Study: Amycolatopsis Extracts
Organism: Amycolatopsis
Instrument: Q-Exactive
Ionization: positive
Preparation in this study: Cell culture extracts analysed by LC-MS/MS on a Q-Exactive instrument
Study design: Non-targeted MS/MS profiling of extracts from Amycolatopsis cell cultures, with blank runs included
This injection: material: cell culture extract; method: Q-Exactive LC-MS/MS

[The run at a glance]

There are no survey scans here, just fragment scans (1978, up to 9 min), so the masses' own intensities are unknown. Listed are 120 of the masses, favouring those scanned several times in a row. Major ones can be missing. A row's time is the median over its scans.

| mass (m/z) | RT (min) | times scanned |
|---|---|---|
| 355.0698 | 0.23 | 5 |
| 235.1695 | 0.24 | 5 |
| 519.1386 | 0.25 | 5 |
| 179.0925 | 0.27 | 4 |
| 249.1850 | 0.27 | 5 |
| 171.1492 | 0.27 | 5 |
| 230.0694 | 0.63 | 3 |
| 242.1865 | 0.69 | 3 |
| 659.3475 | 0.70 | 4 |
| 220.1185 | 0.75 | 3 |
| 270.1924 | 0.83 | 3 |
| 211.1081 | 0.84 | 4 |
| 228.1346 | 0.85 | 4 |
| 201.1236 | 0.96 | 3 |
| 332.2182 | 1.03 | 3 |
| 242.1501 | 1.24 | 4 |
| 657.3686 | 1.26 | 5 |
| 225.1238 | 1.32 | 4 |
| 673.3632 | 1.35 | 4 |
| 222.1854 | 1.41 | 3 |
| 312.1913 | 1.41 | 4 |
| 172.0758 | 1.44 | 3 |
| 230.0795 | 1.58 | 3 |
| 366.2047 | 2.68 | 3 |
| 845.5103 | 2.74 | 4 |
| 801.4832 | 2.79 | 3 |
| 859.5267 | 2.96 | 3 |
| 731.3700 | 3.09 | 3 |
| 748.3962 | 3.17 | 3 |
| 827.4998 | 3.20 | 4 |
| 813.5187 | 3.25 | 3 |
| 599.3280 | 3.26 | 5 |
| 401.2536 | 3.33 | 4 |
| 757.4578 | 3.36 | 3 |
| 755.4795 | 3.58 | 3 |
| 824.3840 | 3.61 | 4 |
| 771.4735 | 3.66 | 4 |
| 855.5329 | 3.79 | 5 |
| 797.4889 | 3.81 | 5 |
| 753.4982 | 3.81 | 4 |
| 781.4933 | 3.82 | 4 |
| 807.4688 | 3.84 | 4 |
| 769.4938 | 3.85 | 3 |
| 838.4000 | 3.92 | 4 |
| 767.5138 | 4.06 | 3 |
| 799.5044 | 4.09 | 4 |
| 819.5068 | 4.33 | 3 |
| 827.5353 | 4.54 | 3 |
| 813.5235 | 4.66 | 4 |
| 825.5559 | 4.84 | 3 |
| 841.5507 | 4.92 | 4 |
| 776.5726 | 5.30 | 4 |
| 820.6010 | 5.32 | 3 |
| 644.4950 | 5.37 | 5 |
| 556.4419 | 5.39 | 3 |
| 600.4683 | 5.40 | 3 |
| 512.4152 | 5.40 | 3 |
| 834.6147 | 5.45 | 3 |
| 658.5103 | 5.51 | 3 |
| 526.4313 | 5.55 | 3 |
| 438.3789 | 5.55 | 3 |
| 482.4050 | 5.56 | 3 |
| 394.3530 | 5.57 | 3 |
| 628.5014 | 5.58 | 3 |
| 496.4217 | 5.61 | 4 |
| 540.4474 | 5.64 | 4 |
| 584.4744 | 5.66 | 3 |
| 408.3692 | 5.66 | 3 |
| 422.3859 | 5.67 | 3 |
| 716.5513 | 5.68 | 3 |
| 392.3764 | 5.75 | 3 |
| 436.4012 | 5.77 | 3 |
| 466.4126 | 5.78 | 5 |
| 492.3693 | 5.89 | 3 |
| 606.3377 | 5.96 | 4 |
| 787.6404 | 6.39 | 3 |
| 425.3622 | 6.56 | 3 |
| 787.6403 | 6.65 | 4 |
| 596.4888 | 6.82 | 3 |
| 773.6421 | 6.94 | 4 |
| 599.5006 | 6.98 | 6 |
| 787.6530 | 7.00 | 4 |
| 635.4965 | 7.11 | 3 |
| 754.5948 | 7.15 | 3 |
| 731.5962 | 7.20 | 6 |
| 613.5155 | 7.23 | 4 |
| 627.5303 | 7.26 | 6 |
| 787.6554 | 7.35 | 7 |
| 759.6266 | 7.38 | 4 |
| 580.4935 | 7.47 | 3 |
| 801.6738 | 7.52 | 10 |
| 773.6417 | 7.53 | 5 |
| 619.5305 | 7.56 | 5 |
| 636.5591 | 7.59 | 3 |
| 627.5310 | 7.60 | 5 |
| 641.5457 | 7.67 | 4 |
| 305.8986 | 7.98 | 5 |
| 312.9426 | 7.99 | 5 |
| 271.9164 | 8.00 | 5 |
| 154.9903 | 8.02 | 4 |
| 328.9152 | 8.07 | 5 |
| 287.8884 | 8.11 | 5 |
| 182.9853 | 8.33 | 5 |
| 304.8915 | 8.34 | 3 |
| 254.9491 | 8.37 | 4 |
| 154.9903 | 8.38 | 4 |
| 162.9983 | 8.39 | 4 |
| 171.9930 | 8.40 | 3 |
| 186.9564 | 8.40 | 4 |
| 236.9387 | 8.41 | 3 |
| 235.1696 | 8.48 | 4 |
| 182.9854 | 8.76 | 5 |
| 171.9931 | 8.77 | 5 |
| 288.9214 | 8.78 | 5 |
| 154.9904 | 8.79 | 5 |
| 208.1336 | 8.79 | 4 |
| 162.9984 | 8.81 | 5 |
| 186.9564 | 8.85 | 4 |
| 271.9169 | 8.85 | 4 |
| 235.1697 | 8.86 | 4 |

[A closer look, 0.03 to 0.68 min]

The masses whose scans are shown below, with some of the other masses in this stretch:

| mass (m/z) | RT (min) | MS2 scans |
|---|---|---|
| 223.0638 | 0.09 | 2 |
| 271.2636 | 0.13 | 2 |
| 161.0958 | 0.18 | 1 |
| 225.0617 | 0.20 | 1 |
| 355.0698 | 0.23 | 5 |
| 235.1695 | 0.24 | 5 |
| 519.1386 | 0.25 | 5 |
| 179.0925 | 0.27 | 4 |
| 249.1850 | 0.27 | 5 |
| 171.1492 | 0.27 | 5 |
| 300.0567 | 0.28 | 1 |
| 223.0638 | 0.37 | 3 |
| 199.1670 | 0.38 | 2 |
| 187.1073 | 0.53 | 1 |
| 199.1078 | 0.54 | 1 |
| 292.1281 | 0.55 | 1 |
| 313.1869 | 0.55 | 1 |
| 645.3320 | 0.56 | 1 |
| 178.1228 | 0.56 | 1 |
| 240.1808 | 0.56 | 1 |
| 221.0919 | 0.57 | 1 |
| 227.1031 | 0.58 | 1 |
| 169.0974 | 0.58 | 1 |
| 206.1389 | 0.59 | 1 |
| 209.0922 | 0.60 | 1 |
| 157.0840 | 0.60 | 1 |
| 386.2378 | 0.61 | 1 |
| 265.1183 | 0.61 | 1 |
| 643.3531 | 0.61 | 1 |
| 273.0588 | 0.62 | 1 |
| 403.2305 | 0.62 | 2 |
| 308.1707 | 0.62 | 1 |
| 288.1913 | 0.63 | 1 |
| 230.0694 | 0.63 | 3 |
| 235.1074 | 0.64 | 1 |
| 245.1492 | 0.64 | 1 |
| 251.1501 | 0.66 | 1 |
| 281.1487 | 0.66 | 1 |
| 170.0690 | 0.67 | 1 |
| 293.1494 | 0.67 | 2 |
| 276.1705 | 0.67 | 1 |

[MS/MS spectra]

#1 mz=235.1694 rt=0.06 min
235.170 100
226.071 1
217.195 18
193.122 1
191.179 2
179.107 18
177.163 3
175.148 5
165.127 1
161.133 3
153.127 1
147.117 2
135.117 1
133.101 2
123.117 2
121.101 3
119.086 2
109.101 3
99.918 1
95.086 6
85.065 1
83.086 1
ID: C15H23O2+; most likely C15H22O2 as [M+H]+. No structure assigned.
Candidates for C15H22O2 [M+H]+, with the chance of each:
- 0.47 3,5-Ditert-butyl-4-hydroxybenzaldehyde, CC(C)(C)c1cc(C=O)cc(C(C)(C)C)c1O
- 0.07 3,5-Di-tert-butylsalicylaldehyde, CC(C)(C)c1cc(C=O)c(O)c(C(C)(C)C)c1
- 0.46 none of these
Annotated peaks:
- m/z 83.086 C6H11+
- m/z 85.065 C5H9O+
- m/z 95.086 C7H11+
- m/z 109.101 C8H13+
- m/z 119.086 C9H11+
- m/z 121.101 C9H13+
- m/z 123.117 C9H15+
- m/z 133.101 C10H13+
- m/z 135.117 C10H15+
- m/z 147.117 C11H15+
- m/z 153.127 C10H17O+
- m/z 161.133 C12H17+
- m/z 165.127 C11H17O+
- m/z 175.148 C13H19+
- m/z 177.163 C13H21+
- m/z 179.107 C11H15O2+
- m/z 191.179 C14H23+
- m/z 193.122 C12H17O2+
- m/z 235.170 C15H23O2+ precursor

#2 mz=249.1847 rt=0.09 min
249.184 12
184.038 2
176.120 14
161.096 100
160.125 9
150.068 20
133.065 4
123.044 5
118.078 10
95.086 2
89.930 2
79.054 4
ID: Composition C16H25O2+; not identified further.
Annotated peaks:
- m/z 79.054 C6H7+
- m/z 118.078 C9H10+•
- m/z 123.044 C7H7O2+
- m/z 150.068 C9H10O2+•
- m/z 161.096 C11H13O+
- m/z 176.120 C12H16O+•
- m/z 249.184 C16H25O2+ precursor

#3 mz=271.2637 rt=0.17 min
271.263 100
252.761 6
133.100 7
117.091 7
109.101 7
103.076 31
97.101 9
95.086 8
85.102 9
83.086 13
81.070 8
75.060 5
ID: C17H35O2+; most likely C17H34O2 as [M+H]+. No structure assigned. Likely class: Fatty Acyls.
Annotated peaks:
- m/z 81.070 C6H9+
- m/z 83.086 C6H11+
- m/z 85.102 C6H13+
- m/z 95.086 C7H11+
- m/z 97.101 C7H13+
- m/z 103.076 C5H11O2+
- m/z 109.101 C8H13+
- m/z 117.091 C6H13O2+
- m/z 271.263 C17H35O2+ precursor

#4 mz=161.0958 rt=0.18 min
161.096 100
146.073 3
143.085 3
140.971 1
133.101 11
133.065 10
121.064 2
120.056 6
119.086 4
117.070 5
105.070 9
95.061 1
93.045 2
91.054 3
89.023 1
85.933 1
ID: Composition C11H13O+; not identified further.
Annotated peaks:
- m/z 91.054 C7H7+
- m/z 105.070 C8H9+
- m/z 117.070 C9H9+
- m/z 119.086 C9H11+
- m/z 121.064 C8H9O+
- m/z 133.065 C9H9O+
- m/z 133.101 C10H13+
- m/z 143.085 C11H11+
- m/z 146.073 C10H10O+•
- m/z 161.096 C11H13O+ precursor

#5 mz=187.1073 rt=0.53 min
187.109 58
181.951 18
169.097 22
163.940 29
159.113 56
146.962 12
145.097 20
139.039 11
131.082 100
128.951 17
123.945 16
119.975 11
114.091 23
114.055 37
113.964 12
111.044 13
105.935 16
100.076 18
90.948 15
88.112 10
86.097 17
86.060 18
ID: C8H15N2O3+; most likely C8H14N2O3 as [M+H]+. No structure assigned.
Annotated peaks:
- m/z 86.060 C4H8NO+
- m/z 86.097 C5H12N+
- m/z 88.112 C5H14N+
- m/z 100.076 C5H10NO+
- m/z 111.044 C6H7O2+
- m/z 114.055 C5H8NO2+
- m/z 114.091 C6H12NO+
- m/z 131.082 C5H11N2O2+
- m/z 145.097 C6H13N2O2+
- m/z 159.113 C7H15N2O2+
- m/z 169.097 C8H13N2O2+
- m/z 187.109 C8H15N2O3+ precursor

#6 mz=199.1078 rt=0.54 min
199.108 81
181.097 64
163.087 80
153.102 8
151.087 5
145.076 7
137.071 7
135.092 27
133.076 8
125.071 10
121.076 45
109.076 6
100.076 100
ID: C9H15N2O3+; most likely C9H14N2O3 as [M+H]+. No structure assigned.
Candidates for C9H14N2O3 [M+H]+, with the chance of each:
- 0.16 4-(6-methylpyrazin-2-yl)butane-1,2,3-triol, Cc1cncc(CC(O)C(O)CO)n1
- 0.13 2-Methyl-3-(2',3',4'-trihydroxybutyl)pyrazine, Cc1nccnc1CC(O)C(O)CO
- 0.71 none of these
Annotated peaks:
- m/z 100.076 C5H10NO+
- m/z 109.076 C6H9N2+
- m/z 121.076 C7H9N2+
- m/z 125.071 C6H9N2O+
- m/z 133.076 C8H9N2+
- m/z 135.092 C8H11N2+
- m/z 137.071 C7H9N2O+
- m/z 145.076 C9H9N2+
- m/z 151.087 C8H11N2O+
- m/z 153.102 C8H13N2O+
- m/z 163.087 C9H11N2O+
- m/z 181.097 C9H13N2O2+
- m/z 199.108 C9H15N2O3+ precursor

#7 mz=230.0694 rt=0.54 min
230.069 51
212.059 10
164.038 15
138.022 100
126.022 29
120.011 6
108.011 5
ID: Putatively TES (C6H15NO6S, [M+H]+): O=S(=O)(O)CCNC(CO)(CO)CO.
Annotated peaks:
- m/z 108.011 C2H6NO2S+
- m/z 120.011 C3H6NO2S+
- m/z 126.022 C2H8NO3S+
- m/z 138.022 C3H8NO3S+
- m/z 164.038 C5H10NO3S+
- m/z 212.059 C6H14NO5S+
- m/z 230.069 C6H16NO6S+ precursor

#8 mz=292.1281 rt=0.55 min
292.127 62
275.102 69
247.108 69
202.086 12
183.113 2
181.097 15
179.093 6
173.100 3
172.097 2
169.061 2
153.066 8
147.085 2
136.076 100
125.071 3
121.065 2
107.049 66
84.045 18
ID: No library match. Candidate ion formulas, none certain: C14H18N3O4+, score 0.81. The first would be C14H17N3O4 as [M+H]+. If C14H18N3O4+: assigned ions: 275.102 C14H15N2O4+, 247.108 C13H15N2O3+, 202.086 C12H12NO2+, 181.097 C9H13N2O2+, 153.066 C7H9N2O2+, 136.076 C8H10NO+, 107.049 C7H7O+, 84.045 C4H6NO+. Precursor loses NH3 to 275.102.

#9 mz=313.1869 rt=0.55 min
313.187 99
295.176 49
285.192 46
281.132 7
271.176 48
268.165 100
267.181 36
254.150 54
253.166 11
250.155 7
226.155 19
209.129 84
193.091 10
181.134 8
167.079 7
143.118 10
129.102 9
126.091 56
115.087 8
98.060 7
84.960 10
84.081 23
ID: C14H25N4O4+; most likely C14H24N4O4 as [M+H]+. No structure assigned.
Candidates for C14H24N4O4 [M+H]+, with the chance of each:
- 0.19 CC(=O)NCCCCC1NC(=O)C(CCCNC=O)NC1=O (in silico)
- 0.09 CC(=O)NCCCC1NC(=O)C(CCCNC(C)=O)NC1=O
- 0.72 none of these
Annotated peaks:
- m/z 84.081 C5H10N+
- m/z 98.060 C5H8NO+
- m/z 115.087 C5H11N2O+
- m/z 126.091 C7H12NO+
- m/z 129.102 C6H13N2O+
- m/z 143.118 C7H15N2O+
- m/z 181.134 C10H17N2O+
- m/z 209.129 C11H17N2O2+
- m/z 226.155 C11H20N3O2+
- m/z 250.155 C13H20N3O2+
- m/z 253.166 C12H21N4O2+
- m/z 254.150 C12H20N3O3+
- m/z 267.181 C13H23N4O2+
- m/z 268.165 C13H22N3O3+
- m/z 271.176 C12H23N4O3+
- m/z 285.192 C13H25N4O3+
- m/z 295.176 C14H23N4O3+
- m/z 313.187 C14H25N4O4+ precursor

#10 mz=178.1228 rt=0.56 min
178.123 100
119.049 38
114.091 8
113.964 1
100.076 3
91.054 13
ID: Composition C11H16NO+; not identified further.
Candidates for C11H16NO [M]+, with the chance of each:
- 0.09 (2-formylphenyl)methyl-trimethylazanium, C[N+](C)(C)Cc1ccccc1C=O
- 0.07 trimethyl-(4-methylbenzoyl)azanium, Cc1ccc(C(=O)[N+](C)(C)C)cc1
- 0.05 trimethyl(phenacyl)azanium, C[N+](C)(C)CC(=O)c1ccccc1
- 0.79 none of these
Annotated peaks:
- m/z 91.054 C7H7+
- m/z 100.076 C5H10NO+
- m/z 114.091 C6H12NO+
- m/z 119.049 C8H7O+
- m/z 178.123 C11H16NO+ precursor

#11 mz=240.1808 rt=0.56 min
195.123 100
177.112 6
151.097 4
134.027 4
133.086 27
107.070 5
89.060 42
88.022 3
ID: [M+NH4]+ of C10H22O5, probably 3,6,9,12-Tetraoxatetradecan-1-ol, CCOCCOCCOCCOCCO.
Candidates for C10H22O5 [M+NH4]+, with the chance of each:
- 0.73 3,6,9,12-Tetraoxatetradecan-1-ol, CCOCCOCCOCCOCCO
- 0.27 none of these
Annotated peaks:
- m/z 89.060 C4H9O2+
- m/z 107.070 C4H11O3+ from *OCCOCCO
- m/z 151.097 C6H15O4+ from *OCCOCCOCCO
- m/z 177.112 C8H17O4+
- m/z 195.123 C8H19O5+

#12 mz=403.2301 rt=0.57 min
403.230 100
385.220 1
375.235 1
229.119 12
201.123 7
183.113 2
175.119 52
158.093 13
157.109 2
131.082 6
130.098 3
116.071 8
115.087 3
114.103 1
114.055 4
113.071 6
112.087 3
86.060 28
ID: C16H31N6O6+; most likely C16H30N6O6 as [M+H]+. No structure assigned.
Annotated peaks:
- m/z 86.060 C4H8NO+
- m/z 112.087 C5H10N3+
- m/z 113.071 C5H9N2O+
- m/z 114.055 C5H8NO2+
- m/z 115.087 C5H11N2O+
- m/z 116.071 C5H10NO2+
- m/z 130.098 C5H12N3O+
- m/z 131.082 C5H11N2O2+
- m/z 158.093 C6H12N3O2+
- m/z 175.119 C6H15N4O2+
- m/z 201.123 C9H17N2O3+
- m/z 229.119 C10H17N2O4+
- m/z 403.230 C16H31N6O6+ precursor

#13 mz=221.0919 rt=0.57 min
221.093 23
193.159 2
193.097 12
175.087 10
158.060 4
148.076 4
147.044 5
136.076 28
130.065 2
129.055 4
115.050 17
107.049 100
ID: Composition C11H13N2O3+; not identified further.
Annotated peaks:
- m/z 107.049 C7H7O+
- m/z 115.050 C4H7N2O2+
- m/z 136.076 C8H10NO+
- m/z 147.044 C9H7O2+
- m/z 175.087 C10H11N2O+
- m/z 193.097 C10H13N2O2+
- m/z 221.093 C11H13N2O3+ precursor

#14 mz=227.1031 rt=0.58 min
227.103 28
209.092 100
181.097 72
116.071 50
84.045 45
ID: Tentatively PyroGlu-Pro, O=C1CCC(C(=O)N2CCCC2C(=O)O)N1 or a related isomer (C10H14N2O4, [M+H]+).
Annotated peaks:
- m/z 84.045 C4H6NO+
- m/z 116.071 C5H10NO2+
- m/z 181.097 C9H13N2O2+
- m/z 209.092 C10H13N2O3+
- m/z 227.103 C10H15N2O4+ precursor

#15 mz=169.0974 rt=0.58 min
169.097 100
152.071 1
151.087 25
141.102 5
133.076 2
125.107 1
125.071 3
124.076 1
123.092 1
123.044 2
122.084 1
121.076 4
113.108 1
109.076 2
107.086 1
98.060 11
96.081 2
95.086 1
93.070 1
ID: Composition C8H13N2O2+; not identified further.
Annotated peaks:
- m/z 93.070 C7H9+
- m/z 96.081 C6H10N+
- m/z 98.060 C5H8NO+
- m/z 109.076 C6H9N2+
- m/z 121.076 C7H9N2+
- m/z 123.044 C7H7O2+
- m/z 124.076 C7H10NO+
- m/z 125.071 C6H9N2O+
- m/z 133.076 C8H9N2+
- m/z 141.102 C7H13N2O+
- m/z 151.087 C8H11N2O+
- m/z 152.071 C8H10NO2+
- m/z 169.097 C8H13N2O2+ precursor

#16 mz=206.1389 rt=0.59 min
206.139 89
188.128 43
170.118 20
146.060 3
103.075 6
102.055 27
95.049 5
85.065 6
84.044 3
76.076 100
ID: [M+H]+, C9H19NO4, CC(C)(CO)C(O)C(=O)NCCCO, Dexpanthenol [level 2].
Annotated peaks:
- m/z 76.076 C3H10NO+
- m/z 84.044 C4H6NO+
- m/z 85.065 C5H9O+
- m/z 95.049 C6H7O+
- m/z 102.055 C4H8NO2+ from *C(=O)NCCCO
- m/z 103.075 C5H11O2+ from *C(O)C(C)(C)CO
- m/z 170.118 C9H16NO2+
- m/z 188.128 C9H18NO3+
- m/z 206.139 C9H20NO4+ precursor

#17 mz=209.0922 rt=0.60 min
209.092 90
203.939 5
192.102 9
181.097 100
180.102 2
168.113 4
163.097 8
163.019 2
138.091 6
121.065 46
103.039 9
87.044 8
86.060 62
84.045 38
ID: Comes out with scan 14, and together they fit one molecule, C10H14N2O4, as [M+H]+ there and [M+H-H2O]+ here. So this ion is probably C10H13N2O3+.
Annotated peaks:
- m/z 84.045 C4H6NO+
- m/z 86.060 C4H8NO+
- m/z 87.044 C4H7O2+
- m/z 103.039 C4H7O3+
- m/z 121.065 C8H9O+
- m/z 138.091 C8H12NO+
- m/z 181.097 C9H13N2O2+
- m/z 209.092 C10H13N2O3+ precursor

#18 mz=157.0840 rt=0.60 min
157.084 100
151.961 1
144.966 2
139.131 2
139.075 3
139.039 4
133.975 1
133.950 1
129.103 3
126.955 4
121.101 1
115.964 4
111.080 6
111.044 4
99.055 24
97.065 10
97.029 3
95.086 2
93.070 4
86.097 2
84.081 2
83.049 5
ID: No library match. No formula scored well. Small ions: 111.044 C6H7O2+, 99.055 C4H7N2O+, 97.029 C5H5O2+, 84.081 C5H10N+, 83.049 C5H7O+.

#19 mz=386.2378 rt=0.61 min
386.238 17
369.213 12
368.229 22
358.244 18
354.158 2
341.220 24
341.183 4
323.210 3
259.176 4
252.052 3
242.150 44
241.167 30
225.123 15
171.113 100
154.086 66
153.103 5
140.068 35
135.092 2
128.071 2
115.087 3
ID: Tentative composition C17H32N5O5+.
Annotated peaks:
- m/z 153.103 C8H13N2O+
- m/z 154.086 C8H12NO2+
- m/z 171.113 C8H15N2O2+
- m/z 225.123 C11H17N2O3+
- m/z 241.167 C11H21N4O2+
- m/z 242.150 C11H20N3O3+
- m/z 259.176 C11H23N4O3+
- m/z 341.220 C16H29N4O4+
- m/z 358.244 C16H32N5O4+
- m/z 368.229 C17H30N5O4+
- m/z 369.213 C17H29N4O5+
- m/z 386.238 C17H32N5O5+ precursor

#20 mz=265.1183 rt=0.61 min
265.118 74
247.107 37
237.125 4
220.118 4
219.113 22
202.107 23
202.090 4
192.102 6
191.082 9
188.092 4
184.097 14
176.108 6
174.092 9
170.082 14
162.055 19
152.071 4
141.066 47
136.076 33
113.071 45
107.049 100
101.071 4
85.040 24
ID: Tentatively CC(O)C1NC(=O)C(Cc2ccc(O)cc2)NC1=O or a related isomer (C13H16N2O4, [M+H]+).
Annotated peaks:
- m/z 85.040 C3H5N2O+
- m/z 101.071 C4H9N2O+
- m/z 107.049 C7H7O+
- m/z 113.071 C5H9N2O+
- m/z 136.076 C8H10NO+
- m/z 141.066 C6H9N2O2+
- m/z 162.055 C9H8NO2+
- m/z 170.082 C8H12NO3+
- m/z 174.092 C11H12NO+
- m/z 176.108 C11H14NO+
- m/z 184.097 C9H14NO3+
- m/z 188.092 C8H14NO4+
- m/z 191.082 C10H11N2O2+
- m/z 192.102 C11H14NO2+
- m/z 219.113 C12H15N2O2+
- m/z 247.107 C13H15N2O3+
- m/z 265.118 C13H17N2O4+ precursor

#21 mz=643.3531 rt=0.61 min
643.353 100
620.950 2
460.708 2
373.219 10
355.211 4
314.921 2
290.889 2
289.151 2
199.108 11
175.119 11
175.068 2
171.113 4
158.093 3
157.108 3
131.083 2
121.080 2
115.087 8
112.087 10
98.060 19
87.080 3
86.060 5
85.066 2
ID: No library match. No formula scored well. Small ions: 157.108 C6H13N4O+, 115.087 C5H11N2O+, 98.060 C5H8NO+, 86.060 C4H8NO+.

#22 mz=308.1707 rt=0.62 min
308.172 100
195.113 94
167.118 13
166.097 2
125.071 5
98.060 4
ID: C14H22N5O3+; most likely C14H21N5O3 as [M+H]+. No structure assigned.
Annotated peaks:
- m/z 125.071 C6H9N2O+
- m/z 167.118 C9H15N2O+
- m/z 195.113 C10H15N2O2+
- m/z 308.172 C14H22N5O3+ precursor

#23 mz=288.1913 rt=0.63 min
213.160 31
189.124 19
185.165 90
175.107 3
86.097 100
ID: C13H26N3O4+; most likely C13H25N3O4 as [M+H]+. No structure assigned.
Annotated peaks:
- m/z 86.097 C5H12N+
- m/z 185.165 C10H21N2O+
- m/z 189.124 C8H17N2O3+
- m/z 213.160 C11H21N2O2+

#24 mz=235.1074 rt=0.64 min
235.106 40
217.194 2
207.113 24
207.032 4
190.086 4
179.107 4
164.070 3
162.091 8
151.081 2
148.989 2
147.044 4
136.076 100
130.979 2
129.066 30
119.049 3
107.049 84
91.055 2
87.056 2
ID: Composition C12H15N2O3+; not identified further. Likely class: Carboxylic acids and derivatives.
Annotated peaks:
- m/z 107.049 C7H7O+
- m/z 129.066 C5H9N2O2+
- m/z 136.076 C8H10NO+
- m/z 147.044 C9H7O2+
- m/z 162.091 C10H12NO+
- m/z 207.113 C11H15N2O2+
- m/z 235.106 C12H15N2O3+ precursor

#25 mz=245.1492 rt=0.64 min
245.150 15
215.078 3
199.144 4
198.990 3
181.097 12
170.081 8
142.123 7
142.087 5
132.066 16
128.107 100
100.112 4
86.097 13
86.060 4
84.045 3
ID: C11H21N2O4+; most likely C11H20N2O4 as [M+H]+. No structure assigned.
Annotated peaks:
- m/z 86.060 C4H8NO+
- m/z 86.097 C5H12N+
- m/z 128.107 C7H14NO+
- m/z 132.066 C5H10NO3+
- m/z 142.087 C7H12NO2+
- m/z 142.123 C8H16NO+
- m/z 170.081 C8H12NO3+
- m/z 181.097 C9H13N2O2+
- m/z 199.144 C10H19N2O2+
- m/z 245.150 C11H21N2O4+ precursor

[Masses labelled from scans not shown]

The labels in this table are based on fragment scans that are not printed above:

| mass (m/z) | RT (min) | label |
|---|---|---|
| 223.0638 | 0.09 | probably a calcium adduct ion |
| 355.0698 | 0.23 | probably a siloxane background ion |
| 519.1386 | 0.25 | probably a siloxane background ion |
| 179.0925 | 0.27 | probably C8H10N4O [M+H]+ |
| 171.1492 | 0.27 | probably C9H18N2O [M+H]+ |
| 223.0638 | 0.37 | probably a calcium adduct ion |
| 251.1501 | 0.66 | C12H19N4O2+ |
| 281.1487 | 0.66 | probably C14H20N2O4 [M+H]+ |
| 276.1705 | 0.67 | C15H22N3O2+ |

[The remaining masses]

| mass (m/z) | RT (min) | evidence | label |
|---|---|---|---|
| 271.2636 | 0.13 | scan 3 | probably C17H34O2 [M+H]+ |
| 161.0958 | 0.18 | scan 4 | C11H13O+ |
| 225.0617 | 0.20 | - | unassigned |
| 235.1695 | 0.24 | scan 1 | probably C15H22O2 [M+H]+ |
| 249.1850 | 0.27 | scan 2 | C16H25O2+ |
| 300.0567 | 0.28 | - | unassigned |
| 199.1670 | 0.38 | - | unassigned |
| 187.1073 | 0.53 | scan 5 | probably C8H14N2O3 [M+H]+ |
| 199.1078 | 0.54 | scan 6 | probably C9H14N2O3 [M+H]+ |
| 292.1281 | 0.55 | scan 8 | unassigned |
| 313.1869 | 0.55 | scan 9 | probably C14H24N4O4 [M+H]+ |
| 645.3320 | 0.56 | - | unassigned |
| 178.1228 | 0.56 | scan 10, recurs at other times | C11H16NO+ (perhaps background, or a peak's tail) |
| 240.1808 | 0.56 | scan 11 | likely 3,6,9,12-Tetraoxatetradecan-1-ol, C10H22O5 [M+NH4]+, usually a lab contaminant |
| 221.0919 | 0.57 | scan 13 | C11H13N2O3+ |
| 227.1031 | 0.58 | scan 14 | tentatively PyroGlu-Pro or an isomer, C10H14N2O4 [M+H]+ |
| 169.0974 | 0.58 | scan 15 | C8H13N2O2+ |
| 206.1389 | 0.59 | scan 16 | putatively Dexpanthenol, C9H19NO4 [M+H]+ |
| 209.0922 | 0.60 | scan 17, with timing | probably [M+H-H2O]+ of the molecule that gives 227.1031 (tentatively PyroGlu-Pro or an isomer) |
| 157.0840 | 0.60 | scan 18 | unassigned |
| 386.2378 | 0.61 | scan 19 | tentatively C17H32N5O5+ |
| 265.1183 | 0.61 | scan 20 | tentatively CC(O)C1NC(=O)C(Cc2ccc(O)cc2)NC1=O or an isomer, C13H16N2O4 [M+H]+ |
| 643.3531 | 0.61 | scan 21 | unassigned |
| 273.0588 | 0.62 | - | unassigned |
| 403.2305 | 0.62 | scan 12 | probably C16H30N6O6 [M+H]+ |
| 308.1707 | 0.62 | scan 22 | probably C14H21N5O3 [M+H]+ |
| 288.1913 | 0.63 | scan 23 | probably C13H25N3O4 [M+H]+ |
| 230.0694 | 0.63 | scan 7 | putatively TES, C6H15NO6S [M+H]+, usually a lab contaminant |
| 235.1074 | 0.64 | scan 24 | C12H15N2O3+ |
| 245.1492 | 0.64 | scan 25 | probably C11H20N2O4 [M+H]+ |
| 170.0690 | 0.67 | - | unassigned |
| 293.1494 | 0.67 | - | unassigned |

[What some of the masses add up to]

- At 0.58 min, 2 masses probably come from one molecule, tentatively PyroGlu-Pro or an isomer (C10H14N2O4): 227.1031 [M+H]+ and 209.0922 [M+H-H2O]+.